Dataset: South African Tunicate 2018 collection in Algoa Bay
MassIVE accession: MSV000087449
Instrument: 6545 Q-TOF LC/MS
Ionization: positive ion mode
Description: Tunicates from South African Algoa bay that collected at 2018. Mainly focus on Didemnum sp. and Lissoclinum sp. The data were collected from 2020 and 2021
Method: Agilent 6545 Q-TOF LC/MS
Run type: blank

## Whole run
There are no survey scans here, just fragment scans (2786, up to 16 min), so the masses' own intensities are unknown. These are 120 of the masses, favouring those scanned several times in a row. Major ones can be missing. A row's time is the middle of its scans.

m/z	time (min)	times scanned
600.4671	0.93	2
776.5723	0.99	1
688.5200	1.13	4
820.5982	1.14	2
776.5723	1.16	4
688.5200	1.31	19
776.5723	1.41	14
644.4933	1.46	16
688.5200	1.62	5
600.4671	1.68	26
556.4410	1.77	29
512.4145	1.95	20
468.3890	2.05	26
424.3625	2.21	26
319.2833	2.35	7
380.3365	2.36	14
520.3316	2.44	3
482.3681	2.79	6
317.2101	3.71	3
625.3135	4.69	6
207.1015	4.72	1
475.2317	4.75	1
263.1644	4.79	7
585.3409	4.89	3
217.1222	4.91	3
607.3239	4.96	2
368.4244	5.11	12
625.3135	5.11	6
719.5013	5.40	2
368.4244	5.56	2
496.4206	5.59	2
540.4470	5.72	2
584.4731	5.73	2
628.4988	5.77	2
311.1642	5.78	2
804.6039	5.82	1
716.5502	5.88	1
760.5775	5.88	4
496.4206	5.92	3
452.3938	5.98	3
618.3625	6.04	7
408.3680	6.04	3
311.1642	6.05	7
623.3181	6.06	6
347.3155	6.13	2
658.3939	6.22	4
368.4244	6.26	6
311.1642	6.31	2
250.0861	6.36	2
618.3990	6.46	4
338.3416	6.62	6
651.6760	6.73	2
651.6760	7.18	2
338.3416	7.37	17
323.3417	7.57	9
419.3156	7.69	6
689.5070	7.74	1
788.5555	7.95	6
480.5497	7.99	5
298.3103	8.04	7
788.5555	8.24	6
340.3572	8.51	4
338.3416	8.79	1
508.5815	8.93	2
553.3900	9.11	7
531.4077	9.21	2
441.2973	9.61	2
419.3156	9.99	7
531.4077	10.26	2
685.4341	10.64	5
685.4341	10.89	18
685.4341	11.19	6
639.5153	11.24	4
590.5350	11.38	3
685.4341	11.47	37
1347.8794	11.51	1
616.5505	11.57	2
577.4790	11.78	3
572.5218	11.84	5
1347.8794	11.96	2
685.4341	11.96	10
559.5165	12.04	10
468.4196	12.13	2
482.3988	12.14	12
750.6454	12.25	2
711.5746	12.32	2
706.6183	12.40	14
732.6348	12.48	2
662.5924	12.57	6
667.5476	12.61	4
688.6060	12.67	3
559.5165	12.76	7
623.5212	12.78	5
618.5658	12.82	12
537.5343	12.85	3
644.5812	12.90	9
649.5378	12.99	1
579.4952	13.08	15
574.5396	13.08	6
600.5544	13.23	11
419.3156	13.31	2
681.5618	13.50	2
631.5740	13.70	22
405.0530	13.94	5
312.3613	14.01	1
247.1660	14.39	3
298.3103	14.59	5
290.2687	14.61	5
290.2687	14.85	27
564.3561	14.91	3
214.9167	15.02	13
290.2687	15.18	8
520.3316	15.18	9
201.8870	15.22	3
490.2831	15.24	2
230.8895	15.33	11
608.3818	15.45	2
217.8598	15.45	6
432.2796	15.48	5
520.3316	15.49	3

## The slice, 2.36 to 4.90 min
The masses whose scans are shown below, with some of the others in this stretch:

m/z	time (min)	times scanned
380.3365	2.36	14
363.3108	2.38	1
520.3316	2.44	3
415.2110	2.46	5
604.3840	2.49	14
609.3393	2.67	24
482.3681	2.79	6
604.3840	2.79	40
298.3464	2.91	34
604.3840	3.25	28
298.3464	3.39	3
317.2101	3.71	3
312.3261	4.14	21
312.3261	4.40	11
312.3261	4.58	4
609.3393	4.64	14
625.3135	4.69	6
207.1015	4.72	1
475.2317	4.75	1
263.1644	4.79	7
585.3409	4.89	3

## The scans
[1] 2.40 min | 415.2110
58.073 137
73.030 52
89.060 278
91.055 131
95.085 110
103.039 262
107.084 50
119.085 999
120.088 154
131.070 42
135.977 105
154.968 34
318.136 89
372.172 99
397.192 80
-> Best ion formula, uncertain: C24H31O6+.
Chance of each structure for C24H30O6 [M+H]+: Dimethyldibenzylidene sorbitol, Cc1ccc(C2OC3COC(c4ccc(C)c(C)c4)OC3C(C(O)CO)O2)cc1C 0.14; other 0.86
Peak assignments: 131.070 = C6H11O3+; 119.085 = C9H11+; 103.039 = C4H7O3+; 95.085 = C7H11+; 91.055 = C7H7+

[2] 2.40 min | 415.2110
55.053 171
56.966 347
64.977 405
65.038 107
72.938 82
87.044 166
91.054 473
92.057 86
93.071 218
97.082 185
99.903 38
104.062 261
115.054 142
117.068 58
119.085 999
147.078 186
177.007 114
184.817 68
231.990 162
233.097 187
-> Ion formula C24H31O6+; adduct and structure open.
Chance of each structure for C24H32O7 [M+H-H2O]+: Schizandrin, COc1cc2c(c(OC)c1OC)-c1c(cc(OC)c(OC)c1OC)CC(C)(O)C(C)C2 0.11; other 0.89
Peak assignments: 119.085 = C9H11+; 115.054 = C9H7+; 104.062 = C8H8+•; 91.054 = C7H7+; 87.044 = C4H7O2+; 65.038 = C5H5+

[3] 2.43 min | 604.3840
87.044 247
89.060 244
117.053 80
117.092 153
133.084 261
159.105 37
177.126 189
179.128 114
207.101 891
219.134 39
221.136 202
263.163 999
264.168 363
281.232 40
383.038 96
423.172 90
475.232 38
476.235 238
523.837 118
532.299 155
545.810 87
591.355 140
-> [M+NH4]+ of C34H50O8; a weak lead is Cc1cc(CCC(=O)OCCOCCOCCOC(=O)CCc2cc(C)c(O)c(C(C)(C)C)c2)cc(C(C)(C)C)c1O or something close to it. A better scan would help confirm this.
Chance of each structure for C34H50O8 [M+NH4]+: Cc1cc(CCC(=O)OCCOCCOCCOC(=O)CCc2cc(C)c(O)c(C(C)(C)C)c2)cc(C(C)(C)C)c1O 0.35; other 0.65
Peak assignments: 263.163 = C16H23O3+; 207.101 = C12H15O3+; 179.128 = C8H19O4+; 117.092 = C6H13O2+; 87.044 = C4H7O2+

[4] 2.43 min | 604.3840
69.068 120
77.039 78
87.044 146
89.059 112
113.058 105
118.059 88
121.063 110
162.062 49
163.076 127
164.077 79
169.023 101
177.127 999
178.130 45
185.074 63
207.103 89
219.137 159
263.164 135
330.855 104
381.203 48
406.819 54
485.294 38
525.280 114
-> [M+NH4]+ of C34H50O8; probably Cc1cc(CCC(=O)OCCOCCOCCOC(=O)CCc2cc(C)c(O)c(C(C)(C)C)c2)cc(C(C)(C)C)c1O or a near isomer. Likely class: Benzene and substituted derivatives.
Chance of each structure for C34H50O8 [M+NH4]+: Cc1cc(CCC(=O)OCCOCCOCCOC(=O)CCc2cc(C)c(O)c(C(C)(C)C)c2)cc(C(C)(C)C)c1O 0.44; other 0.56
Peak assignments: 263.164 = C16H23O3+; 219.137 = C14H19O2+; 207.103 = C12H15O3+; 177.127 = C12H17O+; 87.044 = C4H7O2+; 77.039 = C6H5+

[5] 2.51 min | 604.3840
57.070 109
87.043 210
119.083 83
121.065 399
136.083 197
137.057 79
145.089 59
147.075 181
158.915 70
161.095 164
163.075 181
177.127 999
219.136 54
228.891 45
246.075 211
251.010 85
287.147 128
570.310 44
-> Ion formula C34H54NO8+; adduct and structure open. Likely class: Benzene and substituted derivatives.
Peak assignments: 246.075 = C13H12NO4+; 177.127 = C12H17O+; 163.075 = C10H11O2+; 161.095 = C11H13O+; 121.065 = C8H9O+; 87.043 = C4H7O2+; 57.070 = C4H9+

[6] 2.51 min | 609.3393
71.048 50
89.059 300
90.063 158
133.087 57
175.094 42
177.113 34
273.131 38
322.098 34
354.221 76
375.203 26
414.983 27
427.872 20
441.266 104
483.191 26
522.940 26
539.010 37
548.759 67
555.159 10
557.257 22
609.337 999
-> Best ion formula, uncertain: C34H50NaO8+. This ion alone may not settle the call.

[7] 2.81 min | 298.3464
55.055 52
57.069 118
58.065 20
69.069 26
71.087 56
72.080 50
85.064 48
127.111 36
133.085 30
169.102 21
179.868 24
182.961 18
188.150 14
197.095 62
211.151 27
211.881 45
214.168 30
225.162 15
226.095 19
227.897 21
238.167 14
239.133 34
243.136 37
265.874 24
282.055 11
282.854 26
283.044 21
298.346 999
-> Best ion formula, uncertain: C20H44N+.

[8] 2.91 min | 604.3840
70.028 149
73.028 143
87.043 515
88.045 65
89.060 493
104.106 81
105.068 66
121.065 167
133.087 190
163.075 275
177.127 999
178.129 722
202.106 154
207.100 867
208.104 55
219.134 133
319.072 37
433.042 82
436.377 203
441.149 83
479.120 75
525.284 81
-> Ion formula C34H54NO8+; adduct and structure open. Likely class: Benzene and substituted derivatives.
Peak assignments: 436.377 = C27H50NO3+; 207.100 = C12H15O3+; 202.106 = C9H16NO4+; 177.127 = C12H17O+; 163.075 = C10H11O2+; 121.065 = C8H9O+; 87.043 = C4H7O2+; 73.028 = C3H5O2+

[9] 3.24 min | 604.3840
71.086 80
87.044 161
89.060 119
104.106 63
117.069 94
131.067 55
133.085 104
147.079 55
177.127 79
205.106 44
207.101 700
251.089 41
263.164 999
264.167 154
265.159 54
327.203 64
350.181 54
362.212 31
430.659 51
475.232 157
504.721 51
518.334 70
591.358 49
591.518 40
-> [M+NH4]+ of C34H50O8: Cc1cc(CCC(=O)OCCOCCOCCOC(=O)CCc2cc(C)c(O)c(C(C)(C)C)c2)cc(C(C)(C)C)c1O, or an isomer much like it. Likely class: Benzene and substituted derivatives.
Chance of each structure for C34H50O8 [M+NH4]+: Cc1cc(CCC(=O)OCCOCCOCCOC(=O)CCc2cc(C)c(O)c(C(C)(C)C)c2)cc(C(C)(C)C)c1O 0.30; Cc1cc(O)c(C(C)(C)C)cc1CCC(=O)OCCOCCOCCOC(=O)CCc1cc(C(C)(C)C)c(O)cc1C 0.06; Cc1cc(CCC(=O)OCCOCCOCCOC(=O)CCc2cc(C)c(O)c(CC(C)C)c2)cc(CC(C)C)c1O 0.03; other 0.61
Peak assignments: 475.232 = C26H35O8+; 350.181 = C15H28NO8+; 265.159 = C19H21O+; 263.164 = C16H23O3+; 207.101 = C12H15O3+; 205.106 = C9H17O5+; 177.127 = C12H17O+; 117.069 = C9H9+; 87.044 = C4H7O2+; 71.086 = C5H11+

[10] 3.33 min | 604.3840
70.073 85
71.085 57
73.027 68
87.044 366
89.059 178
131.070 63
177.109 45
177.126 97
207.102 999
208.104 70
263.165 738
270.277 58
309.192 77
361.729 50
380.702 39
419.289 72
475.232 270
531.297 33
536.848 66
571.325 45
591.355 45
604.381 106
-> [M+NH4]+ of C34H50O8: Cc1cc(CCC(=O)OCCOCCOCCOC(=O)CCc2cc(C)c(O)c(C(C)(C)C)c2)cc(C(C)(C)C)c1O, or an isomer much like it. Likely class: Benzene and substituted derivatives.
Chance of each structure for C34H50O8 [M+NH4]+: Cc1cc(CCC(=O)OCCOCCOCCOC(=O)CCc2cc(C)c(O)c(C(C)(C)C)c2)cc(C(C)(C)C)c1O 0.31; Cc1cc(O)c(C(C)(C)C)cc1CCC(=O)OCCOCCOCCOC(=O)CCc1cc(C(C)(C)C)c(O)cc1C 0.06; Cc1cc(CCC(=O)OCCOCCOCCOC(=O)CCc2cc(C)c(O)c(CC(C)C)c2)cc(CC(C)C)c1O 0.03; other 0.60
Peak assignments: 604.381 = precursor; 475.232 = C26H35O8+; 309.192 = C14H29O7+; 263.165 = C16H23O3+; 207.102 = C12H15O3+; 131.070 = C6H11O3+; 87.044 = C4H7O2+; 71.085 = C5H11+

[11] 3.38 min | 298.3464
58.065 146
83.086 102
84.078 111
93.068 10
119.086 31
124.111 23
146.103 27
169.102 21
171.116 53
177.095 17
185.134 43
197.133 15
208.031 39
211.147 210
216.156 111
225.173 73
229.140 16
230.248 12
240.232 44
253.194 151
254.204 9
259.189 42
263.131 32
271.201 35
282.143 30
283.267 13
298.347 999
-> Best ion formula, uncertain: C20H44N+.

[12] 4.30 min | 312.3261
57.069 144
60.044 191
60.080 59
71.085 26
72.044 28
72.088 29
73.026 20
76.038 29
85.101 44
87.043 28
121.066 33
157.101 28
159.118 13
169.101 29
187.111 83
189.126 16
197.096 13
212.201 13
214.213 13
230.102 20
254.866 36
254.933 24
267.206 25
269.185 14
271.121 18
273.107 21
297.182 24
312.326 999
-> Ion formula C20H42NO+; adduct and structure open.
Peak assignments: 312.326 = precursor; 212.201 = C13H26NO+; 85.101 = C6H13+; 72.044 = C3H6NO+; 71.085 = C5H11+; 60.080 = C3H10N+; 60.044 = C2H6NO+; 57.069 = C4H9+

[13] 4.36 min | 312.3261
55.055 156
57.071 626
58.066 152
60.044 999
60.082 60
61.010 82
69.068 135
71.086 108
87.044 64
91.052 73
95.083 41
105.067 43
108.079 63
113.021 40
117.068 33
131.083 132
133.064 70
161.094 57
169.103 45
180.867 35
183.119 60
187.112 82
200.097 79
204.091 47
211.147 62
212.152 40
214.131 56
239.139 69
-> Ion formula C20H42NO+; adduct and structure open.
Peak assignments: 71.086 = C5H11+; 60.082 = C3H10N+; 60.044 = C2H6NO+; 58.066 = C3H8N+; 57.071 = C4H9+; 55.055 = C4H7+

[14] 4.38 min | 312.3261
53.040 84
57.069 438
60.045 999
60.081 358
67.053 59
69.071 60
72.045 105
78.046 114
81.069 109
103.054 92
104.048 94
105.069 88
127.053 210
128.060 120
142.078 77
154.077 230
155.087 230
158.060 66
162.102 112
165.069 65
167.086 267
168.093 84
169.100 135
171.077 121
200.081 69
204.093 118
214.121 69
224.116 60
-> Ion formula C20H42NO+; adduct and structure open.
Peak assignments: 81.069 = C6H9+; 72.045 = C3H6NO+; 67.053 = C5H7+; 60.081 = C3H10N+; 60.045 = C2H6NO+; 57.069 = C4H9+

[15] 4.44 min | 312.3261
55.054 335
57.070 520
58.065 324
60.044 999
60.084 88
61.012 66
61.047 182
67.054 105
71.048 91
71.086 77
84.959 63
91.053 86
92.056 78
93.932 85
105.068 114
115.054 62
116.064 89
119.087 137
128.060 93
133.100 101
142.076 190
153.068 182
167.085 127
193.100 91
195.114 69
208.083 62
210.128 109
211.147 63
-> Ion formula C20H42NO+; adduct and structure open.
Peak assignments: 71.086 = C5H11+; 67.054 = C5H7+; 60.044 = C2H6NO+; 58.065 = C3H8N+; 57.070 = C4H9+; 55.054 = C4H7+

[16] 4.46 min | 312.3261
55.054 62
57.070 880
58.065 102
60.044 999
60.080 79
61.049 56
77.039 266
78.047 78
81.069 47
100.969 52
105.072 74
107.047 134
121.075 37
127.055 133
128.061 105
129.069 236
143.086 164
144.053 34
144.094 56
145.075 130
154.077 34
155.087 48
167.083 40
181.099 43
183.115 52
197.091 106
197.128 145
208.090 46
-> Ion formula C20H42NO+; adduct and structure open.
Peak assignments: 81.069 = C6H9+; 60.080 = C3H10N+; 60.044 = C2H6NO+; 58.065 = C3H8N+; 57.070 = C4H9+; 55.054 = C4H7+

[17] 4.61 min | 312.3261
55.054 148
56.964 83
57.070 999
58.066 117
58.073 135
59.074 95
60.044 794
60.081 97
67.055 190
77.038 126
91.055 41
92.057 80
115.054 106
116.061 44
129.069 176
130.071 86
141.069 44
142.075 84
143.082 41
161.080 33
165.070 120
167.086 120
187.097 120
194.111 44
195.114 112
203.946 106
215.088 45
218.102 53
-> Ion formula C20H42NO+; adduct and structure open.
Peak assignments: 67.055 = C5H7+; 60.081 = C3H10N+; 60.044 = C2H6NO+; 58.066 = C3H8N+; 57.070 = C4H9+; 55.054 = C4H7+

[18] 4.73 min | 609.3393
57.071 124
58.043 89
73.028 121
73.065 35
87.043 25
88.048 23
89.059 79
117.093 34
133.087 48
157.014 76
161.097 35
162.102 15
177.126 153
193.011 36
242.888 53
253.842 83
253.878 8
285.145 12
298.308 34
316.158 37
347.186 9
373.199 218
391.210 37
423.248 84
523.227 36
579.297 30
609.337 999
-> Ion C34H50NaO8+, likely [M+Na]+ of C34H50O8; structure open.
Peak assignments: 609.337 = precursor; 523.227 = C28H36NaO8+; 423.248 = C25H36NaO4+; 285.145 = C16H22NaO3+; 193.011 = C7H6NaO5+; 177.126 = C12H17O+; 87.043 = C4H7O2+; 73.065 = C4H9O+; 73.028 = C3H5O2+

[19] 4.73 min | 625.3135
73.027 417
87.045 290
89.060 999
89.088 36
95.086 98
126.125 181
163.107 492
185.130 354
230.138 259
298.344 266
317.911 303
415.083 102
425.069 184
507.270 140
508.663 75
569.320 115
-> By mass alone: 163.107 C6H15N2O3+, 95.086 C7H11+, 89.060 C4H9O2+. Commonly read as 89.060 (polyethylene glycol unit), though other structures fit.

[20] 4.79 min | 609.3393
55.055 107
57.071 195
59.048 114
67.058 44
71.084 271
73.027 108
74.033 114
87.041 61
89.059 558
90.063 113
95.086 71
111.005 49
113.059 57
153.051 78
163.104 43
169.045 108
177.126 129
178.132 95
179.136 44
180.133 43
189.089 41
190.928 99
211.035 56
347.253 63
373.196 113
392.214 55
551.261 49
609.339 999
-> Best ion formula, uncertain: C34H50NaO8+. A better scan would help confirm this.

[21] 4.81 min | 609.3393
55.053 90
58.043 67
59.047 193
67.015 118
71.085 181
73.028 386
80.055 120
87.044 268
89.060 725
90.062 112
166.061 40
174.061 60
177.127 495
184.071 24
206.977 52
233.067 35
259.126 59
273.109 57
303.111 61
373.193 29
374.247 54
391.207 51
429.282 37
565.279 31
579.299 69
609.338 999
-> [M+Na]+ of C34H50O8; a weak lead is Cc1cc(CCC(=O)OCCOCCOCCOC(=O)CCc2cc(C)c(O)c(C(C)(C)C)c2)cc(C(C)(C)C)c1O or something close to it.
Chance of each structure for C34H50O8 [M+Na]+: Cc1cc(CCC(=O)OCCOCCOCCOC(=O)CCc2cc(C)c(O)c(C(C)(C)C)c2)cc(C(C)(C)C)c1O 0.43; other 0.57
Peak assignments: 609.338 = precursor; 565.279 = C31H42NaO8+; 391.207 = C20H32NaO6+; 273.109 = C14H18NaO4+; 177.127 = C12H17O+; 87.044 = C4H7O2+; 73.028 = C3H5O2+; 71.085 = C5H11+; 67.015 = C2H4NaO+

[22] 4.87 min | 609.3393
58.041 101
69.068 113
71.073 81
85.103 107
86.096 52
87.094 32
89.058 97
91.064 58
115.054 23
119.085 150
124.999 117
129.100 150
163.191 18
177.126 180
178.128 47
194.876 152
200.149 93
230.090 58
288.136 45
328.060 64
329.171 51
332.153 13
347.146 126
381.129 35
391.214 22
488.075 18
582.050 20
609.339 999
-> By mass alone: 119.085 C9H11+, 115.054 C9H7+, 86.096 C5H12N+. Commonly read as 86.096 (leucine or isoleucine immonium), though other structures fit.

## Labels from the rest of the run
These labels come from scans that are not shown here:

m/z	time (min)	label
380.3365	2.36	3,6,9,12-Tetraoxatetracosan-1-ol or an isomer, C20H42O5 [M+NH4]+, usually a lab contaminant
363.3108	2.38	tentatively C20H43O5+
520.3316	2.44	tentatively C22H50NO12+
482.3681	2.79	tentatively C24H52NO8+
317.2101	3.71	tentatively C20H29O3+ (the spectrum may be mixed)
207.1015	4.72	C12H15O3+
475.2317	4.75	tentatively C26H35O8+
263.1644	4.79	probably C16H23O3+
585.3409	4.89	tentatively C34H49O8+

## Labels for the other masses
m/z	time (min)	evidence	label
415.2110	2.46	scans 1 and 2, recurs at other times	tentatively C24H31O6+ (perhaps background, or a peak's tail)
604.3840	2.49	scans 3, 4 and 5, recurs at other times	likely Cc1cc(CCC(=O)OCCOCCOCCOC(=O)CCc2cc(C)c(O)c(C(C)(C)C)c2)cc(C(C)(C)C)c1O or an isomer, C34H50O8 [M+NH4]+, usually a lab contaminant (perhaps background, or a peak's tail)
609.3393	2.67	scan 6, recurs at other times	tentatively C34H50NaO8+ (perhaps background, or a peak's tail)
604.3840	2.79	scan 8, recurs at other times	C34H54NO8+ (perhaps background, or a peak's tail)
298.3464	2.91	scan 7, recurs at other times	tentatively C20H44N+ (perhaps background, or a peak's tail)
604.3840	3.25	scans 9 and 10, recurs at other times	Cc1cc(CCC(=O)OCCOCCOCCOC(=O)CCc2cc(C)c(O)c(C(C)(C)C)c2)cc(C(C)(C)C)c1O or an isomer, C34H50O8 [M+NH4]+, usually a lab contaminant (perhaps background, or a peak's tail)
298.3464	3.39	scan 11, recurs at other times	tentatively C20H44N+ (perhaps background, or a peak's tail)
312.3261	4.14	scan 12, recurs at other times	C20H42NO+ (perhaps background, or a peak's tail)
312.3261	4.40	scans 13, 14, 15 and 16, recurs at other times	C20H42NO+ (perhaps background, or a peak's tail)
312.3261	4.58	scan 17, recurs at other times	C20H42NO+ (perhaps background, or a peak's tail)
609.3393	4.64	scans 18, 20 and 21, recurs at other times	tentatively Cc1cc(CCC(=O)OCCOCCOCCOC(=O)CCc2cc(C)c(O)c(C(C)(C)C)c2)cc(C(C)(C)C)c1O or an isomer, C34H50O8 [M+Na]+, usually a lab contaminant (perhaps background, or a peak's tail)
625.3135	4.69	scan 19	unassigned